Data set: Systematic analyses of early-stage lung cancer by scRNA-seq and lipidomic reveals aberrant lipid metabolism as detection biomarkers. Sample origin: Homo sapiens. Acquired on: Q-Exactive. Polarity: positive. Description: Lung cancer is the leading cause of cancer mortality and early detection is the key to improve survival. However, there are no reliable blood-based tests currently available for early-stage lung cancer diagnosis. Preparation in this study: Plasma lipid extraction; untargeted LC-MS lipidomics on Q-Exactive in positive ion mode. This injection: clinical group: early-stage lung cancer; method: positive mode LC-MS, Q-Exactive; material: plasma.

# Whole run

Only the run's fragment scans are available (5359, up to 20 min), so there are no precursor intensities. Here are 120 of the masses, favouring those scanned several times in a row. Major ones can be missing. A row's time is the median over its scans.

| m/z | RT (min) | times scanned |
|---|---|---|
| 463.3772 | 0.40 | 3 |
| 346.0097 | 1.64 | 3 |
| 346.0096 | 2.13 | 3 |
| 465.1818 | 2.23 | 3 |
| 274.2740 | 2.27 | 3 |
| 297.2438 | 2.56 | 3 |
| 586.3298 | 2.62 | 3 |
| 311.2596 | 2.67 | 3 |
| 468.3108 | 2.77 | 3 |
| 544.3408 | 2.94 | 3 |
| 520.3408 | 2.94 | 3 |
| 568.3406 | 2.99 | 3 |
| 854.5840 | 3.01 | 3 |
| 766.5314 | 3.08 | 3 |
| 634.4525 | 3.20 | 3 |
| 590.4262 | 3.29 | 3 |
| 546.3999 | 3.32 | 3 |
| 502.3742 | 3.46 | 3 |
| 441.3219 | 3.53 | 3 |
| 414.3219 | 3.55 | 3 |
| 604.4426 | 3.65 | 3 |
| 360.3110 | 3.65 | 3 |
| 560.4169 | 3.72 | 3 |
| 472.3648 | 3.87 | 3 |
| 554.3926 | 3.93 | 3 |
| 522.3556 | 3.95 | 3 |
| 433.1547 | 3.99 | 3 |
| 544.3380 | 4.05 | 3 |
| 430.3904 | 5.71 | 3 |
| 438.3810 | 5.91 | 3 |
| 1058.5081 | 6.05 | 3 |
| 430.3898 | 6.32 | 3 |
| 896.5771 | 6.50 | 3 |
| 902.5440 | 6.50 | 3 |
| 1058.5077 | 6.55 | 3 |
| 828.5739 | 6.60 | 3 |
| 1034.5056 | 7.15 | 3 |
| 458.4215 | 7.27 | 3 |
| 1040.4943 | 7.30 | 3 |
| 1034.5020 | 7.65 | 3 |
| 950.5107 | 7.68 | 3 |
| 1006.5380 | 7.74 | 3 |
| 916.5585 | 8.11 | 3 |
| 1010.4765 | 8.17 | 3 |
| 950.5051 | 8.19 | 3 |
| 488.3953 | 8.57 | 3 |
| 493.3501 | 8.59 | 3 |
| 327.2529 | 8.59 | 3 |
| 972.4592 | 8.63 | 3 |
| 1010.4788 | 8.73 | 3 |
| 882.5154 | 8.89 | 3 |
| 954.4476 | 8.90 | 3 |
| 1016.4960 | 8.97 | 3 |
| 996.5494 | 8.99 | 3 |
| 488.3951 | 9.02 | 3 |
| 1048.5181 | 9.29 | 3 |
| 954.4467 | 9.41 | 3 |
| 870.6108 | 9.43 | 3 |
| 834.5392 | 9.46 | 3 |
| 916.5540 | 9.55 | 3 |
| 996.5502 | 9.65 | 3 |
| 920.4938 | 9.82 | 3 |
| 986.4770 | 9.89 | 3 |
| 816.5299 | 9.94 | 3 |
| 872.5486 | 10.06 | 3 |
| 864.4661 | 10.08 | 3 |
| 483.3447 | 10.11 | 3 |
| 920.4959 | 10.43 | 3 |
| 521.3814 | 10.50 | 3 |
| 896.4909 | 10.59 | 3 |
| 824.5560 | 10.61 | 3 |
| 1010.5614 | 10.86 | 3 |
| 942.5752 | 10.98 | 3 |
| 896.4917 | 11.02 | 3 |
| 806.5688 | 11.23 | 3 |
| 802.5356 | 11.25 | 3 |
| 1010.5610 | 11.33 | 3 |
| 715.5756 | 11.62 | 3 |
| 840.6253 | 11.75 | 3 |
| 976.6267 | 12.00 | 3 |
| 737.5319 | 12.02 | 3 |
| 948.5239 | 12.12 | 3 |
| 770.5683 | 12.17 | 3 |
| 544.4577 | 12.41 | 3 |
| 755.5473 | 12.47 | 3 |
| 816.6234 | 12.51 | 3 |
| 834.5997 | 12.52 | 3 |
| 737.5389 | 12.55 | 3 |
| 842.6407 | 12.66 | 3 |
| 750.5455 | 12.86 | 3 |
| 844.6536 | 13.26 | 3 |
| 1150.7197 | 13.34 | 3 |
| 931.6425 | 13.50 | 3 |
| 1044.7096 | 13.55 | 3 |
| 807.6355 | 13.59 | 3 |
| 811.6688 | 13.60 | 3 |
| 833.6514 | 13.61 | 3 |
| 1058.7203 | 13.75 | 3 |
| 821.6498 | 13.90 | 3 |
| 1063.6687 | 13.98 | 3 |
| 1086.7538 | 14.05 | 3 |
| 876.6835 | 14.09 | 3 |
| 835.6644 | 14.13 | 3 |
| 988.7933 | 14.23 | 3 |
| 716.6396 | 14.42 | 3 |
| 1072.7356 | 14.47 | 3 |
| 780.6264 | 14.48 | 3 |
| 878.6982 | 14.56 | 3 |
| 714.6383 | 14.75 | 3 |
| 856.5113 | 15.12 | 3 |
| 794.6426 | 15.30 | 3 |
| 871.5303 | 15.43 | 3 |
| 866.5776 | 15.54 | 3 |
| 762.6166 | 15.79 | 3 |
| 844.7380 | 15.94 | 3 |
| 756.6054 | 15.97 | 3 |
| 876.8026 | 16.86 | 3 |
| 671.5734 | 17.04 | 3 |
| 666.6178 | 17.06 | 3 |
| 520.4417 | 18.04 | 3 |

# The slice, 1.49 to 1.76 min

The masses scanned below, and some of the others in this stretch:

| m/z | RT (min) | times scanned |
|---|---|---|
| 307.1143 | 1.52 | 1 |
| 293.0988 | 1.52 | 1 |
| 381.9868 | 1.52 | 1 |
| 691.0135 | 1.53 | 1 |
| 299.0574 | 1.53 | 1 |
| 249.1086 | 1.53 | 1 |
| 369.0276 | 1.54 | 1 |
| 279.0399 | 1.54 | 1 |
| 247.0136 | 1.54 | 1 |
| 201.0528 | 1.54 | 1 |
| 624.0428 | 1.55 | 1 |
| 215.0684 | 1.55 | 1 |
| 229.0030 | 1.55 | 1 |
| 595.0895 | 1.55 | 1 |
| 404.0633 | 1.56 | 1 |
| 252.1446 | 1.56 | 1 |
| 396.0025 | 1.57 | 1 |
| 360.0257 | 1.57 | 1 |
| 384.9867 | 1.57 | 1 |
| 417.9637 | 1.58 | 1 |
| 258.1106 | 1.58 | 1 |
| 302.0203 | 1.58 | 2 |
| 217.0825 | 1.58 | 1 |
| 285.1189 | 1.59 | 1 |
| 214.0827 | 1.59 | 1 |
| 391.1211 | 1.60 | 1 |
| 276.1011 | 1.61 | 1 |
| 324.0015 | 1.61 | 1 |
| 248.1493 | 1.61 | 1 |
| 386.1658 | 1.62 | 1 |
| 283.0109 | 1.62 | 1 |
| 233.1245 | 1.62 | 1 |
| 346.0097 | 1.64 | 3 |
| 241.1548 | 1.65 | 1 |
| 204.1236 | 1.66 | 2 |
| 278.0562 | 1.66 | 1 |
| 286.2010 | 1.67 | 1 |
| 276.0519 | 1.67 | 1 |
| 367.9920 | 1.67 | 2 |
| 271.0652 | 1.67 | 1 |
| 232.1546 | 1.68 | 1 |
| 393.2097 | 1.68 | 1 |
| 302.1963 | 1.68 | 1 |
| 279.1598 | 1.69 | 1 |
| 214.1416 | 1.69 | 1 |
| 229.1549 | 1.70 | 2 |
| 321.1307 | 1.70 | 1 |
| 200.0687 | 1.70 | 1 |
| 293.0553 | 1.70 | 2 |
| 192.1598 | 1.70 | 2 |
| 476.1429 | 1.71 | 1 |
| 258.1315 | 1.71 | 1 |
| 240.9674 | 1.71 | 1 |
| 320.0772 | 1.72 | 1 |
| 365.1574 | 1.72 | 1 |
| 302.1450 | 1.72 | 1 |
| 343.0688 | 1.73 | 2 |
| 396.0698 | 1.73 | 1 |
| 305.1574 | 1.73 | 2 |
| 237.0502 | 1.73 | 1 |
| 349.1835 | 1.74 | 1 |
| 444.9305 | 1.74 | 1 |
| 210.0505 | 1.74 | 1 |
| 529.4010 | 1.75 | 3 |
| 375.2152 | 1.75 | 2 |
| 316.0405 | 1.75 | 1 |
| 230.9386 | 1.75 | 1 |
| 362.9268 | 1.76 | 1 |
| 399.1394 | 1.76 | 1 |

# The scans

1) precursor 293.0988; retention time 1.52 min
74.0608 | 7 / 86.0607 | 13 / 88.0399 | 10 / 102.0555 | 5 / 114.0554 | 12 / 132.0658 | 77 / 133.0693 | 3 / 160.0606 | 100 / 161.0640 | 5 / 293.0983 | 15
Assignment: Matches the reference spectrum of EDTA. Formula C10H16N2O8, ion [M+H]+, structure O=C(O)CN(CCN(CC(=O)O)CC(=O)O)CC(=O)O.
Annotated peaks: 74.0608 = C3H8NO+; 86.0607 = C4H8NO+; 88.0399 = C3H6NO2+; 102.0555 = C4H8NO2+ loss of C6H9NO6; 114.0554 = C5H8NO2+ loss of C5H9NO6; 132.0658 = C5H10NO3+ loss of C5H7NO5; 160.0606 = C6H10NO4+ loss of C4H7NO4; 293.0983 = C10H17N2O8+ precursor

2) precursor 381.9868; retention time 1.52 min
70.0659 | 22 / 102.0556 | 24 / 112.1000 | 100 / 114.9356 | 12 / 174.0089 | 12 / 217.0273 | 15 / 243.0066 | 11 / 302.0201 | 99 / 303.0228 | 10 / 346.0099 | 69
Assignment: Reads as iron adduct ion (FeC13H12NO9+).

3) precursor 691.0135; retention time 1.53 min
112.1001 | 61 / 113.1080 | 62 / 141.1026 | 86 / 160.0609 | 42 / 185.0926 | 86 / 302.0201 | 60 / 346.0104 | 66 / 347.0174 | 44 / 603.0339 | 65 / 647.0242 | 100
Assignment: Possibly a dimer of the ion at 346.0104. Precursor loses CO2 to 647.0242. Low-mass fragments fit 113.1080 C6H13N2+. Formula: undetermined. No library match.

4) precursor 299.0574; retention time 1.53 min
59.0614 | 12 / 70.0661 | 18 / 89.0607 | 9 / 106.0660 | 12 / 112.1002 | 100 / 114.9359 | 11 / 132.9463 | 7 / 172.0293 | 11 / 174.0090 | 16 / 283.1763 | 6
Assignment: Low-mass fragments fit 106.0660 C7H8N+, 89.0607 C4H9O2+, 70.0661 C4H8N+, 59.0614 C2H7N2+. Commonly read as 70.0661 (proline immonium), though other structures fit. Formula: undetermined. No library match.

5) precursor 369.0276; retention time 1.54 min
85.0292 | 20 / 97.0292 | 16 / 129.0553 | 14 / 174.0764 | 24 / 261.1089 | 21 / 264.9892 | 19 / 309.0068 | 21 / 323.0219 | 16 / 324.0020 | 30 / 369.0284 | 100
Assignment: Precursor loses CH2O2 to 323.0219, C2H4O2 to 309.0068. Low-mass fragments fit 85.0292 C4H5O2+. Formula: undetermined. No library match.

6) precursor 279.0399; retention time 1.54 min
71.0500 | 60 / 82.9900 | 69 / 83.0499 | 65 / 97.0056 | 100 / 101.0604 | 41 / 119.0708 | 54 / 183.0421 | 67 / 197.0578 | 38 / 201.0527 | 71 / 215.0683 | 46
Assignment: Best ion formula, uncertain: C8H17KO6P+. This ion alone may not settle the call.
Annotated peaks: 71.0500 = C4H7O+; 83.0499 = C5H7O+; 101.0604 = C5H9O2+ loss of C3H8KO4P; 119.0708 = C5H11O3+ loss of C3H6KO3P

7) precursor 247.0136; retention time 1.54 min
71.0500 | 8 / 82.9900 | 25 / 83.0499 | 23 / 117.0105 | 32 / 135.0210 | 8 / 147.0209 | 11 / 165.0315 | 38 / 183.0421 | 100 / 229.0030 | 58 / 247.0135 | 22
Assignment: C5H13O7P2+; most likely C5H12O7P2 as [M+H]+. No structure assigned.
Annotated peaks: 71.0500 = C4H7O+ loss of CH6O6P2; 82.9900 = H4O3P+ loss of C5H9O4P; 83.0499 = C5H7O+; 135.0210 = C4H8O3P+ loss of CH5O4P; 147.0209 = C5H8O3P+; 165.0315 = C5H10O4P+ loss of H3O3P; 229.0030 = C5H11O6P2+ loss of H2O; 247.0135 = C5H13O7P2+ precursor

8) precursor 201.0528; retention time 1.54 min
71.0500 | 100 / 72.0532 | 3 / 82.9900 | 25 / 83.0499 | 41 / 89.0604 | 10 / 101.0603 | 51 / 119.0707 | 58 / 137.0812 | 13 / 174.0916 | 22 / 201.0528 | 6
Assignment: [M+H]+ of C5H13O6P, probably OCC(CO)(CO)COP(O)O.
Ranked candidates for C5H13O6P [M+H]+: OCC(CO)(CO)COP(O)O (0.72); not listed (0.28)
Annotated peaks: 71.0500 = C4H7O+; 82.9900 = H4O3P+ loss of C5H10O3; 83.0499 = C5H7O+; 89.0604 = C4H9O2+ loss of CH5O4P; 101.0603 = C5H9O2+; 119.0707 = C5H11O3+ loss of H3O3P; 201.0528 = C5H14O6P+ precursor

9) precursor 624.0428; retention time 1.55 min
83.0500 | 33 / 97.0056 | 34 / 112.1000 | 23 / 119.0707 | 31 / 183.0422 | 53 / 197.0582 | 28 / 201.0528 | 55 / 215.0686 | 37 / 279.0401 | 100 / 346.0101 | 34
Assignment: Low-mass fragments fit 119.0707 C5H11O3+. Formula: undetermined. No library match.

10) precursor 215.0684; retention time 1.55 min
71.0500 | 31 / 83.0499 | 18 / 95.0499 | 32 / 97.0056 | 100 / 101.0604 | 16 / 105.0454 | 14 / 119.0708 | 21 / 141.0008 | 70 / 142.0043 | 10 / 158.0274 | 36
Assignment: C6H16O6P+; most likely C6H15O6P as [M+H]+. No structure assigned. Class: Organic phosphonic acids and derivatives.
Ranked candidates for C6H15O6P [M+H]+: CP(=O)(O)OCC(CO)(CO)CO (in silico) (0.19); CC(O)(CO)C(O)COP(C)(=O)O (0.03); not listed (0.78)
Annotated peaks: 71.0500 = C4H7O+; 83.0499 = C5H7O+; 95.0499 = C6H7O+; 97.0056 = CH6O3P+ loss of C5H10O3; 101.0604 = C5H9O2+; 119.0708 = C5H11O3+ loss of CH5O3P

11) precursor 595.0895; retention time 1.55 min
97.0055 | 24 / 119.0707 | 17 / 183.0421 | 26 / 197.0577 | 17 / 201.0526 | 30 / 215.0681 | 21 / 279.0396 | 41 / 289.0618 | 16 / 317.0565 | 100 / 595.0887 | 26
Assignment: Low-mass fragments fit 119.0707 C5H11O3+. Tentative formulas, best first: C19H24N4O16P+ 0.09; C17H29N2O17P2+ 0.09. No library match.

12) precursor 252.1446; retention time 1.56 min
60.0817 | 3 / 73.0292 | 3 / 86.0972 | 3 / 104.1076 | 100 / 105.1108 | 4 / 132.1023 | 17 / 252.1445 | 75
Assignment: C10H22NO6+; most likely C10H22NO6 as [M]+. No structure assigned.
Ranked candidates for C10H22NO6 [M]+: C[N+](C)(C)CCOC(=O)C(O)C(O)C(O)CO (in silico) (0.20); not listed (0.80)
Annotated peaks: 104.1076 = C5H14NO+ loss of C5H8O5; 132.1023 = C6H14NO2+ loss of C4H8O4; 252.1445 = C10H22NO6+ precursor

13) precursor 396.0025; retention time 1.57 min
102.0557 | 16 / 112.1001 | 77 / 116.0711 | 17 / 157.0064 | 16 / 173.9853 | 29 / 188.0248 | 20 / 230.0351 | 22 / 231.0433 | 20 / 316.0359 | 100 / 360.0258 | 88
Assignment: Precursor loses HCl to 360.0258, HPO3 to 316.0359. Low-mass fragments fit 116.0711 C5H10NO2+, 102.0557 C4H8NO2+. Formula: undetermined. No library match.

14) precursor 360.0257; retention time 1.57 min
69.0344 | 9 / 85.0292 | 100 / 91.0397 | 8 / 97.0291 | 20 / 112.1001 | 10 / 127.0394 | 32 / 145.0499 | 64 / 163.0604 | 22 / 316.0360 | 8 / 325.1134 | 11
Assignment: Low-mass fragments fit 91.0397 C3H7O3+, 85.0292 C4H5O2+. Formula: undetermined. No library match.

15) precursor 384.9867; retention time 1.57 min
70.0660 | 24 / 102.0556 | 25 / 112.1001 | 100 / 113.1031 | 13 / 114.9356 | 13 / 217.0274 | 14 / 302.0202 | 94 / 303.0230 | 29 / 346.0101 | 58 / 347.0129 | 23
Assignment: Reads as iron adduct ion (FeC13H13O10+).

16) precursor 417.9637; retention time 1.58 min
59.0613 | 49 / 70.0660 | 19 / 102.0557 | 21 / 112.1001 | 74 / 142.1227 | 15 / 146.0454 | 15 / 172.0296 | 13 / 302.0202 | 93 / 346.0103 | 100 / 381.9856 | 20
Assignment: Low-mass fragments fit 102.0557 C4H8NO2+, 70.0660 C4H8N+, 59.0613 C2H7N2+. Commonly read as 70.0660 (proline immonium), though other structures fit. Formula: undetermined. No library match.

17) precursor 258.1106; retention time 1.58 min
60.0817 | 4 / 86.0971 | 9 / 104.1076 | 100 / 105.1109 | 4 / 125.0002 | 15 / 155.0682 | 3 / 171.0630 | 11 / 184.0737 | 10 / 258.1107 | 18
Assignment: Putatively Glycero-3-phosphocholine (C8H21NO6P, [M]+): C(O)(CO)COP(=O)(O)OCC[N+](C)(C)C.
Annotated peaks: 60.0817 = C3H10N+ loss of C5H11O6P; 86.0971 = C5H12N+ loss of C3H9O6P; 104.1076 = C5H14NO+ loss of C3H7O5P; 125.0002 = C2H6O4P+ loss of C6H15NO2; 258.1107 = C8H21NO6P+ precursor

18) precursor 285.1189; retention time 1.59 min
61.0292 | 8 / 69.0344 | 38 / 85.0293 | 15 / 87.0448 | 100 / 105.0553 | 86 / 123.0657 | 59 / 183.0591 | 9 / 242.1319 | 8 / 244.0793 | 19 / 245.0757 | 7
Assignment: C10H21O9+; most likely C10H20O9 as [M+H]+. No structure assigned.
Ranked candidates for C10H20O9 [M+H]+: 1-o-beta-d-mannopyranosyl-d-erythritol, OCC(O)C(O)COC1OC(CO)C(O)C(O)C1O (0.18); OCC(O)C(CO)OC1OC(CO)C(O)C(O)C1O (0.07); OCC1OC(OCC(O)(CO)CO)C(O)C(O)C1O (0.05); not listed (0.70)
Annotated peaks: 61.0292 = C2H5O2+; 69.0344 = C4H5O+; 85.0293 = C4H5O2+; 87.0448 = C4H7O2+ loss of C6H14O7; 105.0553 = C4H9O3+ loss of C6H12O6; 123.0657 = C4H11O4+ loss of C6H10O5

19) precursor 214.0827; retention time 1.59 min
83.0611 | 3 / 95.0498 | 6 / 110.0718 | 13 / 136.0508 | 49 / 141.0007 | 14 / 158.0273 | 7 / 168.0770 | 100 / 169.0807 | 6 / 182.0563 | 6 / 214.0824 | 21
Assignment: [M+H]+ of C8H11N3O4, probably 3-(1H-imidazol-5-yl)-2-(methoxycarbonylamino)propanoic acid, COC(=O)NC(Cc1cnc[nH]1)C(=O)O. Class: Carboxylic acids and derivatives.
Ranked candidates for C8H11N3O4 [M+H]+: 3-(1H-imidazol-5-yl)-2-(methoxycarbonylamino)propanoic acid, COC(=O)NC(Cc1cnc[nH]1)C(=O)O (0.74); not listed (0.26)
Annotated peaks: 95.0498 = C6H7O+ loss of C2H5N3O3; 110.0718 = C5H8N3+ histidine immonium; 136.0508 = C6H6N3O+ loss of C2H6O3; 168.0770 = C7H10N3O2+ loss of CH2O2; 182.0563 = C7H8N3O3+ loss of CH4O; 214.0824 = C8H12N3O4+ precursor

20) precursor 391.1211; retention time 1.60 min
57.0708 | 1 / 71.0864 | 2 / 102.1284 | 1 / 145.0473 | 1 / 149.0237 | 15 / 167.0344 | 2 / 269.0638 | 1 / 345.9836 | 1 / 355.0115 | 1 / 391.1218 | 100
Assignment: C14H24NaO11+; most likely C14H24O11 as [M+Na]+. No structure assigned. This ion alone may not settle the call.
Annotated peaks: 57.0708 = C4H9+; 71.0864 = C5H11+; 145.0473 = C4H10NaO4+; 149.0237 = C8H5O3+; 167.0344 = C8H7O4+; 269.0638 = C10H14NaO7+ loss of C4H10O4; 391.1218 = C14H24NaO11+ precursor

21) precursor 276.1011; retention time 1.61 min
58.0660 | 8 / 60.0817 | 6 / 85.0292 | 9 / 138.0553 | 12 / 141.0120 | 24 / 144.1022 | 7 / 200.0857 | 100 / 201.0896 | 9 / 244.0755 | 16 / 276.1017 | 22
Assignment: Precursor loses CH4O to 244.0755. Low-mass fragments fit 85.0292 C4H5O2+, 60.0817 C3H10N+, 58.0660 C3H8N+. Tentative formulas, best first: C10H18N3O4S+ 0.40. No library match.

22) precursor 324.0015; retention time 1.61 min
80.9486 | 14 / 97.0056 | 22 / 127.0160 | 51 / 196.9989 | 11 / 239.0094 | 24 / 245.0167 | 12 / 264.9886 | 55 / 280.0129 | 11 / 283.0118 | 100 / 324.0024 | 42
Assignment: Precursor loses CO2 to 280.0129. Formula: undetermined. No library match.

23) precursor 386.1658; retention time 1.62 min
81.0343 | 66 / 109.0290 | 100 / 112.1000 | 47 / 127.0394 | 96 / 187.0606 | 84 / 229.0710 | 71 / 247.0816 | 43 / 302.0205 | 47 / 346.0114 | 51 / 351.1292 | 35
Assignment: Comes out with scan 20, and the two masses fit one molecule, C14H24O11, as [M+Na]+ there and [M+NH4]+ here. So this ion is probably C14H28NO11+.
Ranked candidates for C14H24O11 [M+NH4]+: CC(=O)OCC1OC(OCC(O)C(O)CO)C(O)C(O)C1OC(C)=O (0.14); not listed (0.86)
Annotated peaks: 81.0343 = C5H5O+; 109.0290 = C6H5O2+; 127.0394 = C6H7O3+; 187.0606 = C8H11O5+; 351.1292 = C14H23O10+ loss of H2O + NH3

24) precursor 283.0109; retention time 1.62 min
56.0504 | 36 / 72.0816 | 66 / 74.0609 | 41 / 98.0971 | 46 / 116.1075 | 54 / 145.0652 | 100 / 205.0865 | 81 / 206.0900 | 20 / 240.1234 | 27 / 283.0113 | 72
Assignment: Best ion formula, uncertain: C6H14NaO7P2+. This ion alone may not settle the call.

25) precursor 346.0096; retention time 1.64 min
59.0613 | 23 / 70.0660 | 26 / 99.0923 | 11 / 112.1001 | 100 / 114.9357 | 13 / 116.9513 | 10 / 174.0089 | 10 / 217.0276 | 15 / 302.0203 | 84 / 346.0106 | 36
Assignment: Reads as iron adduct ion (FeC10H14N2O8+).

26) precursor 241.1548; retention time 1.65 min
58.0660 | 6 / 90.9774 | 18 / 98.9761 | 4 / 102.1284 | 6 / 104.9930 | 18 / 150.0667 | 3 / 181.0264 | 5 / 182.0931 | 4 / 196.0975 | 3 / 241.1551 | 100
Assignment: Best ion formula, uncertain: C12H21N2O3+. This spectrum alone may not be enough to confirm it.

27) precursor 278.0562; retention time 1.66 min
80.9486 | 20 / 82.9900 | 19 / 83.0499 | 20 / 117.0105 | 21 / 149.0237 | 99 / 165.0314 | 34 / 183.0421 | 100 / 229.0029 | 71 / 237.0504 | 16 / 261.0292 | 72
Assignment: Best ion formula, uncertain: C6H18NO7P2+.
Annotated peaks: 82.9900 = H4O3P+ loss of C6H14NO4P; 83.0499 = C5H7O+; 165.0314 = C5H10O4P+; 229.0029 = C5H11O6P2+; 261.0292 = C6H15O7P2+ loss of NH3

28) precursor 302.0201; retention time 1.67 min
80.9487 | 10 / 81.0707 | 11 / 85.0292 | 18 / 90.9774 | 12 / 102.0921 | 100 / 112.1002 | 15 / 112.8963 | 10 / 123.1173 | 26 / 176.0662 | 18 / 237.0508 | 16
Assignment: Low-mass fragments fit 85.0292 C4H5O2+, 81.0707 C6H9+. Formula: undetermined. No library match.

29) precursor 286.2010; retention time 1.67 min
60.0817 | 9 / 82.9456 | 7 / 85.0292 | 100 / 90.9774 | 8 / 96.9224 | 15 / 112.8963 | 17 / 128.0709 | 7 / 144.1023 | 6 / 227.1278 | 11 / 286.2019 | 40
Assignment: Lipid: CAR 8:1 (C15H27NO4, [M+H]+).
Annotated peaks: 60.0817 = C3H10N+; 85.0292 = C4H5O2+; 128.0709 = C6H10NO2+ loss of C9H18O2; 144.1023 = C7H14NO2+ loss of C8H14O2; 227.1278 = C12H19O4+ loss of C3H9N; 286.2019 = C15H28NO4+ precursor

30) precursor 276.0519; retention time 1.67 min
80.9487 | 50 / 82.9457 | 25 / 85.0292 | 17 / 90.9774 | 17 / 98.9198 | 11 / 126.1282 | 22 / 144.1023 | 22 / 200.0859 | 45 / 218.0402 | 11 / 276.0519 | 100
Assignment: Low-mass fragments fit 85.0292 C4H5O2+. Formula: undetermined. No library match.

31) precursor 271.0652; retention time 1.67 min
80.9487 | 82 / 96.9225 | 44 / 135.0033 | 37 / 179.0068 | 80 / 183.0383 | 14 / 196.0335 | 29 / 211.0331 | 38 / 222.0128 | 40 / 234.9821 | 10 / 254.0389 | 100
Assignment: Precursor loses NH3 to 254.0389, C2H5NO2 to 196.0335. Formula: undetermined. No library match.

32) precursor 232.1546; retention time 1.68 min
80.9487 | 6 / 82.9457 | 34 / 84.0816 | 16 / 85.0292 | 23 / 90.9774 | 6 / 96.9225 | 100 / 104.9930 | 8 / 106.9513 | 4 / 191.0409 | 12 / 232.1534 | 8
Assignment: The ion is C11H22NO4+. Some main peaks are unassigned, so the spectrum may be mixed.

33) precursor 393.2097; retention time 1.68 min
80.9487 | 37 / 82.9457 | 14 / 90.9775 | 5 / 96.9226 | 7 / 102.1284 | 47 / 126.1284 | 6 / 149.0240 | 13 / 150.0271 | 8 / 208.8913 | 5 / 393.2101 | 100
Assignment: Best ion formula, uncertain: C16H34NaO9+. This ion alone may not settle the call.

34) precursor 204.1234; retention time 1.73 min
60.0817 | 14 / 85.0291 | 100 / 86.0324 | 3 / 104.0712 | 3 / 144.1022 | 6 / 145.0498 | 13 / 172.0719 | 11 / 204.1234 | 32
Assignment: Level 2: Acetylcarnitine | C9H18NO4 | [M]+ | CC(=O)OC(CC(=O)O)C[N+](C)(C)C Shorthand CAR 2:0. Class: Fatty Acyls.
Annotated peaks: 60.0817 = C3H10N+ protonated trimethylamine; 85.0291 = C4H5O2+ acylcarnitine marker; 144.1022 = C7H14NO2+ loss of C2H4O2; 145.0498 = C6H9O4+ loss of C3H9N; 204.1234 = C9H18NO4+ precursor

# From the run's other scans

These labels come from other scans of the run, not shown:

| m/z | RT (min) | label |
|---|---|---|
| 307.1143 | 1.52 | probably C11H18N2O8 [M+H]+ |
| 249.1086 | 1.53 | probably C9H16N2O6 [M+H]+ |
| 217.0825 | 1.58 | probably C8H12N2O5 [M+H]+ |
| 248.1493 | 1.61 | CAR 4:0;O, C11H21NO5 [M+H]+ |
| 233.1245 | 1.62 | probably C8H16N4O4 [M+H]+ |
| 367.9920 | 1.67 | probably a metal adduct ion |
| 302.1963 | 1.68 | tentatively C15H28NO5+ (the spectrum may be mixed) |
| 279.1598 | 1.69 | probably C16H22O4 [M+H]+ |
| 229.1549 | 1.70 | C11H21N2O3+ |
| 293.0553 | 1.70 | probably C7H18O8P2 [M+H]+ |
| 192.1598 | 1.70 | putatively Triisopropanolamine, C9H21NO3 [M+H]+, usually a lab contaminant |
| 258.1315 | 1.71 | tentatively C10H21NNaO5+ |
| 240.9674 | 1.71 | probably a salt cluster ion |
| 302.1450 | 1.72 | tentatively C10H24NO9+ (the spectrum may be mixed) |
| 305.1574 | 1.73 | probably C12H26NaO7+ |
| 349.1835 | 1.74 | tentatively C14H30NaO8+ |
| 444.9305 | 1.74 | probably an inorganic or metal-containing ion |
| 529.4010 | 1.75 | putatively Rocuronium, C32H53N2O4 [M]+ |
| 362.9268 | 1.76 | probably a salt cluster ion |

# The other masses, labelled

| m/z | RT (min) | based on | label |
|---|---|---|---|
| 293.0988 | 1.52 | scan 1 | putatively EDTA, C10H16N2O8 [M+H]+, usually a lab contaminant |
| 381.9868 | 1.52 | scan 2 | probably an iron adduct ion |
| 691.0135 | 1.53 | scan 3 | unassigned |
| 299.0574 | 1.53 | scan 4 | unassigned |
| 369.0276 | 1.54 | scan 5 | unassigned |
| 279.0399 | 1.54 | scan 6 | tentatively C8H17KO6P+ |
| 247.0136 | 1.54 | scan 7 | probably C5H12O7P2 [M+H]+ |
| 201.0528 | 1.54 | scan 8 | likely OCC(CO)(CO)COP(O)O, C5H13O6P [M+H]+, usually a lab contaminant |
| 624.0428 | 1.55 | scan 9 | unassigned |
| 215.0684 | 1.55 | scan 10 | probably C6H15O6P [M+H]+ |
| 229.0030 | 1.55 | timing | probably [M+H-H2O]+ of the molecule that gives 247.0136 (C5H12O7P2) |
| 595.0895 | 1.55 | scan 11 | unassigned |
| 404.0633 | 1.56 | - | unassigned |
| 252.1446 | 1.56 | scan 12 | probably C10H22NO6 [M]+ |
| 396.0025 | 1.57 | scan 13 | unassigned |
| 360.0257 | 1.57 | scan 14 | unassigned |
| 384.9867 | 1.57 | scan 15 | probably an iron adduct ion |
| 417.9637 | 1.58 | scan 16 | unassigned |
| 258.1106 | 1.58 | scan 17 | putatively Glycero-3-phosphocholine, C8H21NO6P [M]+ |
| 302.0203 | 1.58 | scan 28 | unassigned |
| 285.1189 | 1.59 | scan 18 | probably C10H20O9 [M+H]+ |
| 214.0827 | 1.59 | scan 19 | likely 3-(1H-imidazol-5-yl)-2-(methoxycarbonylamino)propanoic acid, C8H11N3O4 [M+H]+ |
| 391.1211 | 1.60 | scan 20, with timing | probably [M+Na]+ of the molecule that gives 386.1658 (C14H24O11) |
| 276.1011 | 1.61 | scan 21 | unassigned |
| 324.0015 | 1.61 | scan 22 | unassigned |
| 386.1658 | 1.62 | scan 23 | probably C14H24O11 [M+NH4]+ |
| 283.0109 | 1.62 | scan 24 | tentatively C6H14NaO7P2+ |
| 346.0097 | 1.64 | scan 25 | probably an iron adduct ion |
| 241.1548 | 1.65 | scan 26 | tentatively C12H21N2O3+ |
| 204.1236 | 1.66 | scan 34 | putatively Acetylcarnitine, C9H18NO4 [M]+ |
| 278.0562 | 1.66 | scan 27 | tentatively C6H18NO7P2+ |
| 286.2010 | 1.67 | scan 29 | CAR 8:1, C15H27NO4 [M+H]+ |
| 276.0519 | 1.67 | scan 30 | unassigned |
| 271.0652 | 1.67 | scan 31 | unassigned |
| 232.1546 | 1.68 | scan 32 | probably C11H22NO4+ (the spectrum may be mixed) |
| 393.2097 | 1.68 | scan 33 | tentatively C16H34NaO9+ |
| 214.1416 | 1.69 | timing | probably [M+Na]+ of the molecule that gives 192.1598 (putatively Triisopropanolamine), usually a lab contaminant |
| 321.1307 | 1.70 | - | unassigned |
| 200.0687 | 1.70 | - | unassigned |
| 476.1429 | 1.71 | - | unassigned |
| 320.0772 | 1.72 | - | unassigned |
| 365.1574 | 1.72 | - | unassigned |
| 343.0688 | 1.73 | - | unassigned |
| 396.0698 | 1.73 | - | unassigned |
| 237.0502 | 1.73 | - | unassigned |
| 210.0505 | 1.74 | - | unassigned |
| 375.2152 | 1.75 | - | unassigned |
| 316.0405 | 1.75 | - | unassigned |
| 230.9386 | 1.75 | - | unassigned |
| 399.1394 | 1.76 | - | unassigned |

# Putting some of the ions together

- At 1.54 min, 2 masses probably come from one molecule, C5H12O7P2: 247.0136 [M+H]+ and 229.0030 [M+H-H2O]+.
- At 1.62 min, 2 masses probably come from one molecule, C14H24O11: 386.1658 [M+NH4]+ and 391.1211 [M+Na]+.
- At 1.70 min, 2 masses probably come from one molecule, putatively Triisopropanolamine (C9H21NO3), usually a lab contaminant: 192.1598 [M+H]+ and 214.1416 [M+Na]+.